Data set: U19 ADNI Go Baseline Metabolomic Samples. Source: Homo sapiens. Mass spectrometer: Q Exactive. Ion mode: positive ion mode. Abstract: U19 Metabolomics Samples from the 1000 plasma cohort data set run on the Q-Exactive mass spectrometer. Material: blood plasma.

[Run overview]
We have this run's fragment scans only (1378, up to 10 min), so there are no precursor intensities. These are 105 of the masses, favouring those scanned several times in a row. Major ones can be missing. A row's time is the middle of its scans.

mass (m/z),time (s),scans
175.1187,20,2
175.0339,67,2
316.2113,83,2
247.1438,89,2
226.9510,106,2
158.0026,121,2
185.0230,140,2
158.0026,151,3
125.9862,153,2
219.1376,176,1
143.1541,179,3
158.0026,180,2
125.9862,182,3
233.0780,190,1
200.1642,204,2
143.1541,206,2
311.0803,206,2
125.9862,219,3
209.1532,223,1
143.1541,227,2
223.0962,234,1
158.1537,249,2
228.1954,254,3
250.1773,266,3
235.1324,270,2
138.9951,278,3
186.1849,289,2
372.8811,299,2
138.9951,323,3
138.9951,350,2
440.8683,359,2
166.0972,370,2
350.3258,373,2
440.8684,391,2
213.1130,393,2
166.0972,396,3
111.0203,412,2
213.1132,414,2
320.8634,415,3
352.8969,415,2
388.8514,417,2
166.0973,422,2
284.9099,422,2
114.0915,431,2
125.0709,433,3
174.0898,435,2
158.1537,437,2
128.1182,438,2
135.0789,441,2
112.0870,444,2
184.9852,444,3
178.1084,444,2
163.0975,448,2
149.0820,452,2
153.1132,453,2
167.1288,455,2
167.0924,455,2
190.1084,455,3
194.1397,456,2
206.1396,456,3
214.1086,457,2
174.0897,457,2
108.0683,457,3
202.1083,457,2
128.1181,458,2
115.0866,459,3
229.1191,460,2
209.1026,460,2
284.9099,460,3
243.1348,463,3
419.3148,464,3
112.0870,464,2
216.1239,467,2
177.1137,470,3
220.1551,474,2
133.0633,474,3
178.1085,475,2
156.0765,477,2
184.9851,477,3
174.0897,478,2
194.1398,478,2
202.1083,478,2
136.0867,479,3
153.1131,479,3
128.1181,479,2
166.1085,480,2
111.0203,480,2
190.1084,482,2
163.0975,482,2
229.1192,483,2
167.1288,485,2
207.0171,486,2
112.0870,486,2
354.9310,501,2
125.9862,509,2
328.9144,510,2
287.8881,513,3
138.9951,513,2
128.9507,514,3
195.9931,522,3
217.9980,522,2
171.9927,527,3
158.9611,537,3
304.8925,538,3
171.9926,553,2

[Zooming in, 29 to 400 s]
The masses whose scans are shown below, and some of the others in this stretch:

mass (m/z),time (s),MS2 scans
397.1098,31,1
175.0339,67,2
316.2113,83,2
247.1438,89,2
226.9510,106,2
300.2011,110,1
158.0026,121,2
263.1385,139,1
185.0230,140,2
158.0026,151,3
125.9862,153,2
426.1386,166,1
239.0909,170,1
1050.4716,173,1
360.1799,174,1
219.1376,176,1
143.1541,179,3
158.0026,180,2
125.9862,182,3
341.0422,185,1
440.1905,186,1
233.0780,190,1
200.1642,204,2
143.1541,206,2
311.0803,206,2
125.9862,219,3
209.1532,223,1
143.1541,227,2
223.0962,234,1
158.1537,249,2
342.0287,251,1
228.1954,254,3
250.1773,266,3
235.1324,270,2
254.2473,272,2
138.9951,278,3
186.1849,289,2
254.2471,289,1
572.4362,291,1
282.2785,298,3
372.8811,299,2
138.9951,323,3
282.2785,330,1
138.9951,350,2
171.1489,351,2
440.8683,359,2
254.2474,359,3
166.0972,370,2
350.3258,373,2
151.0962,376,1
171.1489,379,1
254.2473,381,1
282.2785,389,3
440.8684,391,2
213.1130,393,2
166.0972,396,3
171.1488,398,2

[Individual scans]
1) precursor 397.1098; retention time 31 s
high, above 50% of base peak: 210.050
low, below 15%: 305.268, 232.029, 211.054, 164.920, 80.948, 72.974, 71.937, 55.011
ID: Tentative composition C16H22NaO10+. This ion alone may not settle the call. Confidence 0.83.

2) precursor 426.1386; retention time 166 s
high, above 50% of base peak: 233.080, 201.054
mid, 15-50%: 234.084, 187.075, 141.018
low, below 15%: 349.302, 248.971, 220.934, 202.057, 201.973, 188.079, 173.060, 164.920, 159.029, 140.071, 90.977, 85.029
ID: C19H24NO10+; most likely C19H20O10 as [M+NH4]+. No structure assigned. Confidence 0.85.
Peak assignments:
85.029 C4H5O2+
141.018 C6H5O4+
173.060 C11H9O2+
187.075 C12H11O2+
201.054 C12H9O3+
233.080 C13H13O4+ (C6H11NO6 lost)

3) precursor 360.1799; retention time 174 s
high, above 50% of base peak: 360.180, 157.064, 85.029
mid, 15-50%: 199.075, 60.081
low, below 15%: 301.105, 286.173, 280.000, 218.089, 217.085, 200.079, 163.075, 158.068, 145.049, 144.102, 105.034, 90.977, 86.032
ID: C20H26NO5+; most likely C20H25NO5 as [M+H]+. No structure assigned. Confidence 0.81.
Structure candidates for C20H25NO5 [M+H]+, most likely first:
C[N+](C)(C)CC(CC(=O)[O-])OC(=O)CCc1ccc2cc(O)ccc2c1 (in silico) (0.13)
none of these (0.87)
Peak assignments:
60.081 C3H10N+
85.029 C4H5O2+
144.102 C7H14NO2+
157.064 C11H9O+
163.075 C10H11O2+ (C10H15NO3 lost)
199.075 C13H11O2+ (C7H15NO3 lost)
217.085 C13H13O3+ (C7H13NO2 lost)
360.180 C20H26NO5+ (precursor)

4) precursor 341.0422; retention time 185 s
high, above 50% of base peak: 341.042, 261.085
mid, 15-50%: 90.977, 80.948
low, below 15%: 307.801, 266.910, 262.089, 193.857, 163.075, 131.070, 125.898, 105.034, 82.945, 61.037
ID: Precursor loses SO3 to 261.085. By mass alone: 131.070 C6H11O3+. No confident formula. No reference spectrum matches.

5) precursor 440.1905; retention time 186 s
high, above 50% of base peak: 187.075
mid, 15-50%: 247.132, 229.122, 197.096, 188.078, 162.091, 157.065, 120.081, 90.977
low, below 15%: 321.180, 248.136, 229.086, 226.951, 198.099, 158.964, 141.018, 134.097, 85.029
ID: Tentative composition C21H30NO9+. Confidence 0.58.
Peak assignments:
85.029 C4H5O2+
141.018 C6H5O4+
157.065 C11H9O+
162.091 C10H12NO+
187.075 C12H11O2+
197.096 C14H13O+
229.086 C14H13O3+
229.122 C15H17O2+
247.132 C15H19O3+ (C6H11NO6 lost)

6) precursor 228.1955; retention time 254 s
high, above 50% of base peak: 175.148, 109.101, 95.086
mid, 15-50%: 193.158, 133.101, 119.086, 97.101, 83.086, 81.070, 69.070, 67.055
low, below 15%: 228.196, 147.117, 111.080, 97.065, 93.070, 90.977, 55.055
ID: Ion formula C13H26NO2+; adduct and structure open. Confidence 1.00.
Peak assignments:
55.055 C4H7+ (C9H19NO2 lost)
67.055 C5H7+ (C8H19NO2 lost)
69.070 C5H9+ (C8H17NO2 lost)
81.070 C6H9+ (C7H17NO2 lost)
83.086 C6H11+ (C7H15NO2 lost)
93.070 C7H9+
95.086 C7H11+ (C6H15NO2 lost)
97.065 C6H9O+ (C7H17NO lost)
97.101 C7H13+ (C6H13NO2 lost)
109.101 C8H13+ (C5H13NO2 lost)
111.080 C7H11O+ (C6H15NO lost)
119.086 C9H11+
133.101 C10H13+
147.117 C11H15+
175.148 C13H19+ (2 H2O + NH3 lost)
193.158 C13H21O+ (H2O + NH3 lost)
228.196 C13H26NO2+ (precursor)

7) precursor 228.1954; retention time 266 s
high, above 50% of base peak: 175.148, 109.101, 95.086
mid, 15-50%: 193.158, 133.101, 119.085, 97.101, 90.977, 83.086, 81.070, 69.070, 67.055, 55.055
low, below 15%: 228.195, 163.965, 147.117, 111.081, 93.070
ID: Ion formula C13H26NO2+; adduct and structure open. Confidence 1.00.
Peak assignments:
55.055 C4H7+ (C9H19NO2 lost)
67.055 C5H7+ (C8H19NO2 lost)
69.070 C5H9+ (C8H17NO2 lost)
81.070 C6H9+ (C7H17NO2 lost)
83.086 C6H11+ (C7H15NO2 lost)
93.070 C7H9+
95.086 C7H11+ (C6H15NO2 lost)
97.101 C7H13+ (C6H13NO2 lost)
109.101 C8H13+ (C5H13NO2 lost)
111.081 C7H11O+ (C6H15NO lost)
119.085 C9H11+
133.101 C10H13+
147.117 C11H15+
175.148 C13H19+ (2 H2O + NH3 lost)
193.158 C13H21O+ (H2O + NH3 lost)
228.195 C13H26NO2+ (precursor)

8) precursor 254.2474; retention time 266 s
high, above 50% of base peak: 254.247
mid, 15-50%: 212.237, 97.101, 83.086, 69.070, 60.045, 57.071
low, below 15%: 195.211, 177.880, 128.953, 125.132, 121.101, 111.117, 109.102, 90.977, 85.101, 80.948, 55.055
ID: Ion formula C16H32NO+; adduct and structure open. Confidence 1.00.
Structure candidates, most likely first:
N-[(Z)-tetradec-9-enyl]acetamide, CCCCC=CCCCCCCCCNC(C)=O as [M+H]+ (0.12)
N-(3-hydroxytetradecan-2-yl)acetamide, CCCCCCCCCCCC(O)C(C)NC(C)=O as [M+H-H2O]+ (0.07)
none of these (0.81)
Peak assignments:
55.055 C4H7+ (C12H25NO lost)
57.071 C4H9+ (C12H23NO lost)
60.045 C2H6NO+ (C14H26 lost)
69.070 C5H9+ (C11H23NO lost)
83.086 C6H11+ (C10H21NO lost)
85.101 C6H13+ (C10H19NO lost)
97.101 C7H13+ (C9H19NO lost)
109.102 C8H13+ (C8H19NO lost)
111.117 C8H15+ (C8H17NO lost)
121.101 C9H13+
125.132 C9H17+ (C7H15NO lost)
195.211 C14H27+ (C2H5NO lost)
212.237 C14H30N+ (C2H2O lost)
254.247 C16H32NO+ (precursor)

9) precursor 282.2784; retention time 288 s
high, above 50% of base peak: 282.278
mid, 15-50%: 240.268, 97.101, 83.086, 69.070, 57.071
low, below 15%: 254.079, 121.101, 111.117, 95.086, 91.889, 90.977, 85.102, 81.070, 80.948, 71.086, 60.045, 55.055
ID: Ion formula C18H36NO+; adduct and structure open. Confidence 1.00.
Structure candidates, most likely first:
CCCCCCC=CCCCCCCCCNC(C)=O as [M+H]+ (in silico) (0.08)
N-[(2S,3R)-3-hydroxyhexadecan-2-yl]acetamide, CCCCCCCCCCCCCC(O)C(C)NC(C)=O as [M+H-H2O]+ (0.04)
none of these (0.88)
Peak assignments:
55.055 C4H7+
57.071 C4H9+
60.045 C2H6NO+
69.070 C5H9+
71.086 C5H11+
81.070 C6H9+
83.086 C6H11+ (C12H25NO lost)
85.102 C6H13+ (C12H23NO lost)
95.086 C7H11+ (C11H25NO lost)
97.101 C7H13+ (C11H23NO lost)
111.117 C8H15+ (C10H21NO lost)
121.101 C9H13+
240.268 C16H34N+ (C2H2O lost)
282.278 C18H36NO+ (precursor)

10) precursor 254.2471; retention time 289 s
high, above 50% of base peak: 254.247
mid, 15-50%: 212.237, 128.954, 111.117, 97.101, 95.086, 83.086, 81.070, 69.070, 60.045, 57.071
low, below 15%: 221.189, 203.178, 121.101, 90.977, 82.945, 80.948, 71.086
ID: Ion formula C16H32NO+; adduct and structure open. Confidence 1.00.
Structure candidates, most likely first:
N-[(Z)-tetradec-9-enyl]acetamide, CCCCC=CCCCCCCCCNC(C)=O as [M+H]+ (0.12)
N-(3-hydroxytetradecan-2-yl)acetamide, CCCCCCCCCCCC(O)C(C)NC(C)=O as [M+H-H2O]+ (0.07)
none of these (0.81)
Peak assignments:
57.071 C4H9+ (C12H23NO lost)
60.045 C2H6NO+ (C14H26 lost)
69.070 C5H9+ (C11H23NO lost)
71.086 C5H11+ (C11H21NO lost)
81.070 C6H9+ (C10H23NO lost)
83.086 C6H11+ (C10H21NO lost)
95.086 C7H11+ (C9H21NO lost)
97.101 C7H13+ (C9H19NO lost)
111.117 C8H15+ (C8H17NO lost)
121.101 C9H13+
212.237 C14H30N+ (C2H2O lost)
254.247 C16H32NO+ (precursor)

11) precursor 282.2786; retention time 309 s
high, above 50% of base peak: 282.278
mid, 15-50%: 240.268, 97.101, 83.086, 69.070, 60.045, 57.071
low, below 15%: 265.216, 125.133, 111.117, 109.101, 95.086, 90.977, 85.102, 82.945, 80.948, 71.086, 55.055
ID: Ion formula C18H36NO+; adduct and structure open. Confidence 1.00.
Structure candidates, most likely first:
N-[(E)-hexadec-2-enyl]acetamide, CCCCCCCCCCCCCC=CCNC(C)=O as [M+H]+ (0.44)
N-[(2S,3R)-3-hydroxyhexadecan-2-yl]acetamide, CCCCCCCCCCCCCC(O)C(C)NC(C)=O as [M+H-H2O]+ (0.08)
none of these (0.48)
Peak assignments:
55.055 C4H7+
57.071 C4H9+
60.045 C2H6NO+
69.070 C5H9+
71.086 C5H11+
83.086 C6H11+ (C12H25NO lost)
85.102 C6H13+ (C12H23NO lost)
95.086 C7H11+ (C11H25NO lost)
97.101 C7H13+ (C11H23NO lost)
109.101 C8H13+ (C10H23NO lost)
111.117 C8H15+ (C10H21NO lost)
125.133 C9H17+ (C9H19NO lost)
240.268 C16H34N+ (C2H2O lost)
282.278 C18H36NO+ (precursor)

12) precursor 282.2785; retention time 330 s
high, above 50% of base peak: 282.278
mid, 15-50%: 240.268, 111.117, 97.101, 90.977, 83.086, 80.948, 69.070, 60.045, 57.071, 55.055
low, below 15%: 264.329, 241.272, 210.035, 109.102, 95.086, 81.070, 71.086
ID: Ion formula C18H36NO+; adduct and structure open. Confidence 1.00.
Peak assignments:
55.055 C4H7+
57.071 C4H9+
60.045 C2H6NO+
69.070 C5H9+
71.086 C5H11+
81.070 C6H9+
83.086 C6H11+ (C12H25NO lost)
95.086 C7H11+ (C11H25NO lost)
97.101 C7H13+ (C11H23NO lost)
109.102 C8H13+ (C10H23NO lost)
111.117 C8H15+ (C10H21NO lost)
240.268 C16H34N+ (C2H2O lost)
282.278 C18H36NO+ (precursor)

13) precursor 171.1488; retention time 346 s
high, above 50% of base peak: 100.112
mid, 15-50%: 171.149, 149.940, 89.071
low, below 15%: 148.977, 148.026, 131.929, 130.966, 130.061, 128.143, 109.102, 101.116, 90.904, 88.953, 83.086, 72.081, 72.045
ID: C9H19N2O+; most likely C9H18N2O as [M+H]+. No structure assigned. Confidence 0.90.
Structure candidates for C9H18N2O [M+H]+, most likely first:
2-amino-N-cyclohexylpropanamide, CC(N)C(=O)NC1CCCCC1 (0.21)
none of these (0.79)
Peak assignments:
72.045 C3H6NO+ (C6H13N lost)
72.081 C4H10N+ (C5H9NO lost)
83.086 C6H11+ (C3H8N2O lost)
89.071 C3H9N2O+ (C6H10 lost)
100.112 C6H14N+ (C3H5NO lost)
109.102 C8H13+ (CH6N2O lost)
128.143 C8H18N+ (HNCO lost)
171.149 C9H19N2O+ (precursor)

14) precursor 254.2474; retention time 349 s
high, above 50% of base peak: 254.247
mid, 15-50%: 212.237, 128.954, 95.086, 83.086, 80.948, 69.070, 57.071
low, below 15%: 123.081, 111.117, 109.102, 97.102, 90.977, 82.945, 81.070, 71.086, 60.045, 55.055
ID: Ion formula C16H32NO+; adduct and structure open. Confidence 1.00.
Structure candidates, most likely first:
N-[(Z)-tetradec-9-enyl]acetamide, CCCCC=CCCCCCCCCNC(C)=O as [M+H]+ (0.12)
N-(3-hydroxytetradecan-2-yl)acetamide, CCCCCCCCCCCC(O)C(C)NC(C)=O as [M+H-H2O]+ (0.07)
none of these (0.81)
Peak assignments:
55.055 C4H7+ (C12H25NO lost)
57.071 C4H9+ (C12H23NO lost)
60.045 C2H6NO+ (C14H26 lost)
69.070 C5H9+ (C11H23NO lost)
71.086 C5H11+ (C11H21NO lost)
81.070 C6H9+ (C10H23NO lost)
83.086 C6H11+ (C10H21NO lost)
95.086 C7H11+ (C9H21NO lost)
97.102 C7H13+ (C9H19NO lost)
109.102 C8H13+ (C8H19NO lost)
111.117 C8H15+ (C8H17NO lost)
123.081 C8H11O+
212.237 C14H30N+ (C2H2O lost)
254.247 C16H32NO+ (precursor)

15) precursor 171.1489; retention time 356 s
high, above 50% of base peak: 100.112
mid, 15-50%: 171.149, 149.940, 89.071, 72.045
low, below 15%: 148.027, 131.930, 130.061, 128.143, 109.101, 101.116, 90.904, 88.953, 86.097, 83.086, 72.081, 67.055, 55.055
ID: C9H19N2O+; most likely C9H18N2O as [M+H]+. No structure assigned. Confidence 0.90.
Structure candidates for C9H18N2O [M+H]+, most likely first:
2-amino-N-cyclohexylpropanamide, CC(N)C(=O)NC1CCCCC1 (0.21)
none of these (0.79)
Peak assignments:
72.045 C3H6NO+ (C6H13N lost)
72.081 C4H10N+ (C5H9NO lost)
83.086 C6H11+ (C3H8N2O lost)
89.071 C3H9N2O+ (C6H10 lost)
100.112 C6H14N+ (C3H5NO lost)
109.101 C8H13+ (CH6N2O lost)
128.143 C8H18N+ (HNCO lost)
171.149 C9H19N2O+ (precursor)

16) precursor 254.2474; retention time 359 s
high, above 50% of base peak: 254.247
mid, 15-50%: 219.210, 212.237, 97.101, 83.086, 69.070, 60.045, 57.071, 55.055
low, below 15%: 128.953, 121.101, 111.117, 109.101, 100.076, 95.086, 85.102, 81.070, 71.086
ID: Ion formula C16H32NO+; adduct and structure open. Confidence 1.00.
Structure candidates, most likely first:
N-[(Z)-tetradec-9-enyl]acetamide, CCCCC=CCCCCCCCCNC(C)=O as [M+H]+ (0.12)
N-(3-hydroxytetradecan-2-yl)acetamide, CCCCCCCCCCCC(O)C(C)NC(C)=O as [M+H-H2O]+ (0.07)
none of these (0.81)
Peak assignments:
55.055 C4H7+ (C12H25NO lost)
57.071 C4H9+ (C12H23NO lost)
60.045 C2H6NO+ (C14H26 lost)
69.070 C5H9+ (C11H23NO lost)
71.086 C5H11+ (C11H21NO lost)
81.070 C6H9+ (C10H23NO lost)
83.086 C6H11+ (C10H21NO lost)
85.102 C6H13+ (C10H19NO lost)
95.086 C7H11+ (C9H21NO lost)
97.101 C7H13+ (C9H19NO lost)
100.076 C5H10NO+ (C11H22 lost)
109.101 C8H13+ (C8H19NO lost)
111.117 C8H15+ (C8H17NO lost)
121.101 C9H13+
212.237 C14H30N+ (C2H2O lost)
219.210 C16H27+ (H2O + NH3 lost)
254.247 C16H32NO+ (precursor)

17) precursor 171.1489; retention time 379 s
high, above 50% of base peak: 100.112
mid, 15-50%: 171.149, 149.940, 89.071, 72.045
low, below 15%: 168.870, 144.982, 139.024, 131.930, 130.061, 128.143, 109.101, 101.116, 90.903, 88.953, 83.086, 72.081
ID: C9H19N2O+; most likely C9H18N2O as [M+H]+. No structure assigned. Confidence 0.90.
Structure candidates for C9H18N2O [M+H]+, most likely first:
2-amino-N-cyclohexylpropanamide, CC(N)C(=O)NC1CCCCC1 (0.21)
none of these (0.79)
Peak assignments:
72.045 C3H6NO+ (C6H13N lost)
72.081 C4H10N+ (C5H9NO lost)
89.071 C3H9N2O+ (C6H10 lost)
100.112 C6H14N+ (C3H5NO lost)
109.101 C8H13+ (CH6N2O lost)
128.143 C8H18N+ (HNCO lost)
171.149 C9H19N2O+ (precursor)

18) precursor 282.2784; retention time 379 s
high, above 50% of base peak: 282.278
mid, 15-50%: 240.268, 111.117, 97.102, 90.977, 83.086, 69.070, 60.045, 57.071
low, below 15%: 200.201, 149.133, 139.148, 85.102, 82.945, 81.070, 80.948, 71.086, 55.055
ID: Ion formula C18H36NO+; adduct and structure open. Confidence 1.00.
Structure candidates, most likely first:
N-[(E)-hexadec-2-enyl]acetamide, CCCCCCCCCCCCCC=CCNC(C)=O as [M+H]+ (0.44)
N-[(2S,3R)-3-hydroxyhexadecan-2-yl]acetamide, CCCCCCCCCCCCCC(O)C(C)NC(C)=O as [M+H-H2O]+ (0.08)
none of these (0.48)
Peak assignments:
55.055 C4H7+
57.071 C4H9+
60.045 C2H6NO+
69.070 C5H9+
71.086 C5H11+
81.070 C6H9+
83.086 C6H11+ (C12H25NO lost)
85.102 C6H13+ (C12H23NO lost)
97.102 C7H13+ (C11H23NO lost)
111.117 C8H15+ (C10H21NO lost)
139.148 C10H19+ (C8H17NO lost)
149.133 C11H17+
200.201 C12H26NO+ (C6H10 lost)
240.268 C16H34N+ (C2H2O lost)
282.278 C18H36NO+ (precursor)

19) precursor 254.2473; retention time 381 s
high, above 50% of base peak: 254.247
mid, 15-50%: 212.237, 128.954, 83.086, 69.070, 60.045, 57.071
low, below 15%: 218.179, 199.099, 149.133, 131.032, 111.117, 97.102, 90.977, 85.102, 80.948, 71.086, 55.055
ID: Ion formula C16H32NO+; adduct and structure open. Confidence 1.00.
Structure candidates, most likely first:
N-[(Z)-tetradec-9-enyl]acetamide, CCCCC=CCCCCCCCCNC(C)=O as [M+H]+ (0.12)
N-(3-hydroxytetradecan-2-yl)acetamide, CCCCCCCCCCCC(O)C(C)NC(C)=O as [M+H-H2O]+ (0.07)
none of these (0.81)
Peak assignments:
55.055 C4H7+ (C12H25NO lost)
57.071 C4H9+ (C12H23NO lost)
60.045 C2H6NO+ (C14H26 lost)
69.070 C5H9+ (C11H23NO lost)
71.086 C5H11+ (C11H21NO lost)
83.086 C6H11+ (C10H21NO lost)
85.102 C6H13+ (C10H19NO lost)
97.102 C7H13+ (C9H19NO lost)
111.117 C8H15+ (C8H17NO lost)
212.237 C14H30N+ (C2H2O lost)
254.247 C16H32NO+ (precursor)

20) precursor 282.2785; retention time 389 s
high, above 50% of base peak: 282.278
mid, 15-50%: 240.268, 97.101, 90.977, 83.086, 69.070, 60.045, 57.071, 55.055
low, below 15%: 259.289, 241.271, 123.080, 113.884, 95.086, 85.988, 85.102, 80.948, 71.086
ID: Ion formula C18H36NO+; adduct and structure open. Confidence 1.00.
Structure candidates, most likely first:
N-[(E)-hexadec-2-enyl]acetamide, CCCCCCCCCCCCCC=CCNC(C)=O as [M+H]+ (0.44)
N-[(2S,3R)-3-hydroxyhexadecan-2-yl]acetamide, CCCCCCCCCCCCCC(O)C(C)NC(C)=O as [M+H-H2O]+ (0.08)
none of these (0.48)
Peak assignments:
55.055 C4H7+
57.071 C4H9+
60.045 C2H6NO+
69.070 C5H9+
71.086 C5H11+
83.086 C6H11+ (C12H25NO lost)
85.102 C6H13+ (C12H23NO lost)
95.086 C7H11+ (C11H25NO lost)
97.101 C7H13+ (C11H23NO lost)
123.080 C8H11O+
240.268 C16H34N+ (C2H2O lost)
282.278 C18H36NO+ (precursor)

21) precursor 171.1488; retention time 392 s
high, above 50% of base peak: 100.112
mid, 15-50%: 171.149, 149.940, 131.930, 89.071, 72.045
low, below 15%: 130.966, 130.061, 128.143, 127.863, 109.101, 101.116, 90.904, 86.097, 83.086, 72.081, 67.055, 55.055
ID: C9H19N2O+; most likely C9H18N2O as [M+H]+. No structure assigned. Confidence 0.90.
Structure candidates for C9H18N2O [M+H]+, most likely first:
2-amino-N-cyclohexylpropanamide, CC(N)C(=O)NC1CCCCC1 (0.21)
none of these (0.79)
Peak assignments:
72.045 C3H6NO+ (C6H13N lost)
72.081 C4H10N+ (C5H9NO lost)
83.086 C6H11+ (C3H8N2O lost)
89.071 C3H9N2O+ (C6H10 lost)
100.112 C6H14N+ (C3H5NO lost)
128.143 C8H18N+ (HNCO lost)
171.149 C9H19N2O+ (precursor)

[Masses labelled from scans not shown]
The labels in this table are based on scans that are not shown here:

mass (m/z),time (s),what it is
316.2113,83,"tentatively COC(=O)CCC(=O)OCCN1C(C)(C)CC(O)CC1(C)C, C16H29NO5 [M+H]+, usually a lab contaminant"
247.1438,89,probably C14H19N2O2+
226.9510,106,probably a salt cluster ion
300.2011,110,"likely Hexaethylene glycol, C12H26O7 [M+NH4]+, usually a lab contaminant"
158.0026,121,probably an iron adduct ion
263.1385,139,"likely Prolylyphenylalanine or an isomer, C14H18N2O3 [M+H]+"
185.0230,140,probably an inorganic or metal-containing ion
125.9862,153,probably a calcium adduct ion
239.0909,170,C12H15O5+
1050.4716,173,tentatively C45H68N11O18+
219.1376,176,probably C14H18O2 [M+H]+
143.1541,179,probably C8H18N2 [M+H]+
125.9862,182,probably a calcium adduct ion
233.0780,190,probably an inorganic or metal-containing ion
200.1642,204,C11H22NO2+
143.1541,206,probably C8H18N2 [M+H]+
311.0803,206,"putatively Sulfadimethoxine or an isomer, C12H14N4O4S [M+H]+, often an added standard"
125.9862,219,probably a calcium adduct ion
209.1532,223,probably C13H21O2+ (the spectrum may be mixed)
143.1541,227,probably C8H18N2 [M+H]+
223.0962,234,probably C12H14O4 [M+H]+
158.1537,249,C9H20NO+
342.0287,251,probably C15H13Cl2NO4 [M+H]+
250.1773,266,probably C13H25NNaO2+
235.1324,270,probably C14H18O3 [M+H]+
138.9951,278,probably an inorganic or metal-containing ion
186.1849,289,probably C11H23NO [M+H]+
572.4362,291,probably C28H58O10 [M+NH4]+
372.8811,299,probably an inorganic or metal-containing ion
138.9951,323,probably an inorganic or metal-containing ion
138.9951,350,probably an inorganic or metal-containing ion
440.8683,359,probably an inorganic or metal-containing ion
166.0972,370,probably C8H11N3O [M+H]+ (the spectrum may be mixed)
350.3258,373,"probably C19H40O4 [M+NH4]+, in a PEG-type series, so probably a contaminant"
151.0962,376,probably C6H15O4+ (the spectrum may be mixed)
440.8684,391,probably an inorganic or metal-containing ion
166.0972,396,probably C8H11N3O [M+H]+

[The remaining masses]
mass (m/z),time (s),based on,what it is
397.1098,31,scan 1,tentatively C16H22NaO10+
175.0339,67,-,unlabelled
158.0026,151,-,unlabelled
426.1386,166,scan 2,probably C19H20O10 [M+NH4]+
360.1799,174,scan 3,probably C20H25NO5 [M+H]+
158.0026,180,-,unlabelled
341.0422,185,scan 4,unlabelled
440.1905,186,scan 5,tentatively C21H30NO9+
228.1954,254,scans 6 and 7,C13H26NO2+
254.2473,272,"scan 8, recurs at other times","C16H32NO+ (perhaps background, or a peak's tail)"
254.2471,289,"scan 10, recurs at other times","C16H32NO+ (perhaps background, or a peak's tail)"
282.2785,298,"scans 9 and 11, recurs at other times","C18H36NO+ (perhaps background, or a peak's tail)"
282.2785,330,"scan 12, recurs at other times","C18H36NO+ (perhaps background, or a peak's tail)"
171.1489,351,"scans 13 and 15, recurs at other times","probably C9H18N2O [M+H]+ (perhaps background, or a peak's tail)"
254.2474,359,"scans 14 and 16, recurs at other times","C16H32NO+ (perhaps background, or a peak's tail)"
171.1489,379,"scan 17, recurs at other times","probably C9H18N2O [M+H]+ (perhaps background, or a peak's tail)"
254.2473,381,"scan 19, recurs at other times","C16H32NO+ (perhaps background, or a peak's tail)"
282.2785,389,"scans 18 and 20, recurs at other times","C18H36NO+ (perhaps background, or a peak's tail)"
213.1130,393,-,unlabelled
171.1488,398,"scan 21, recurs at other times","probably C9H18N2O [M+H]+ (perhaps background, or a peak's tail)"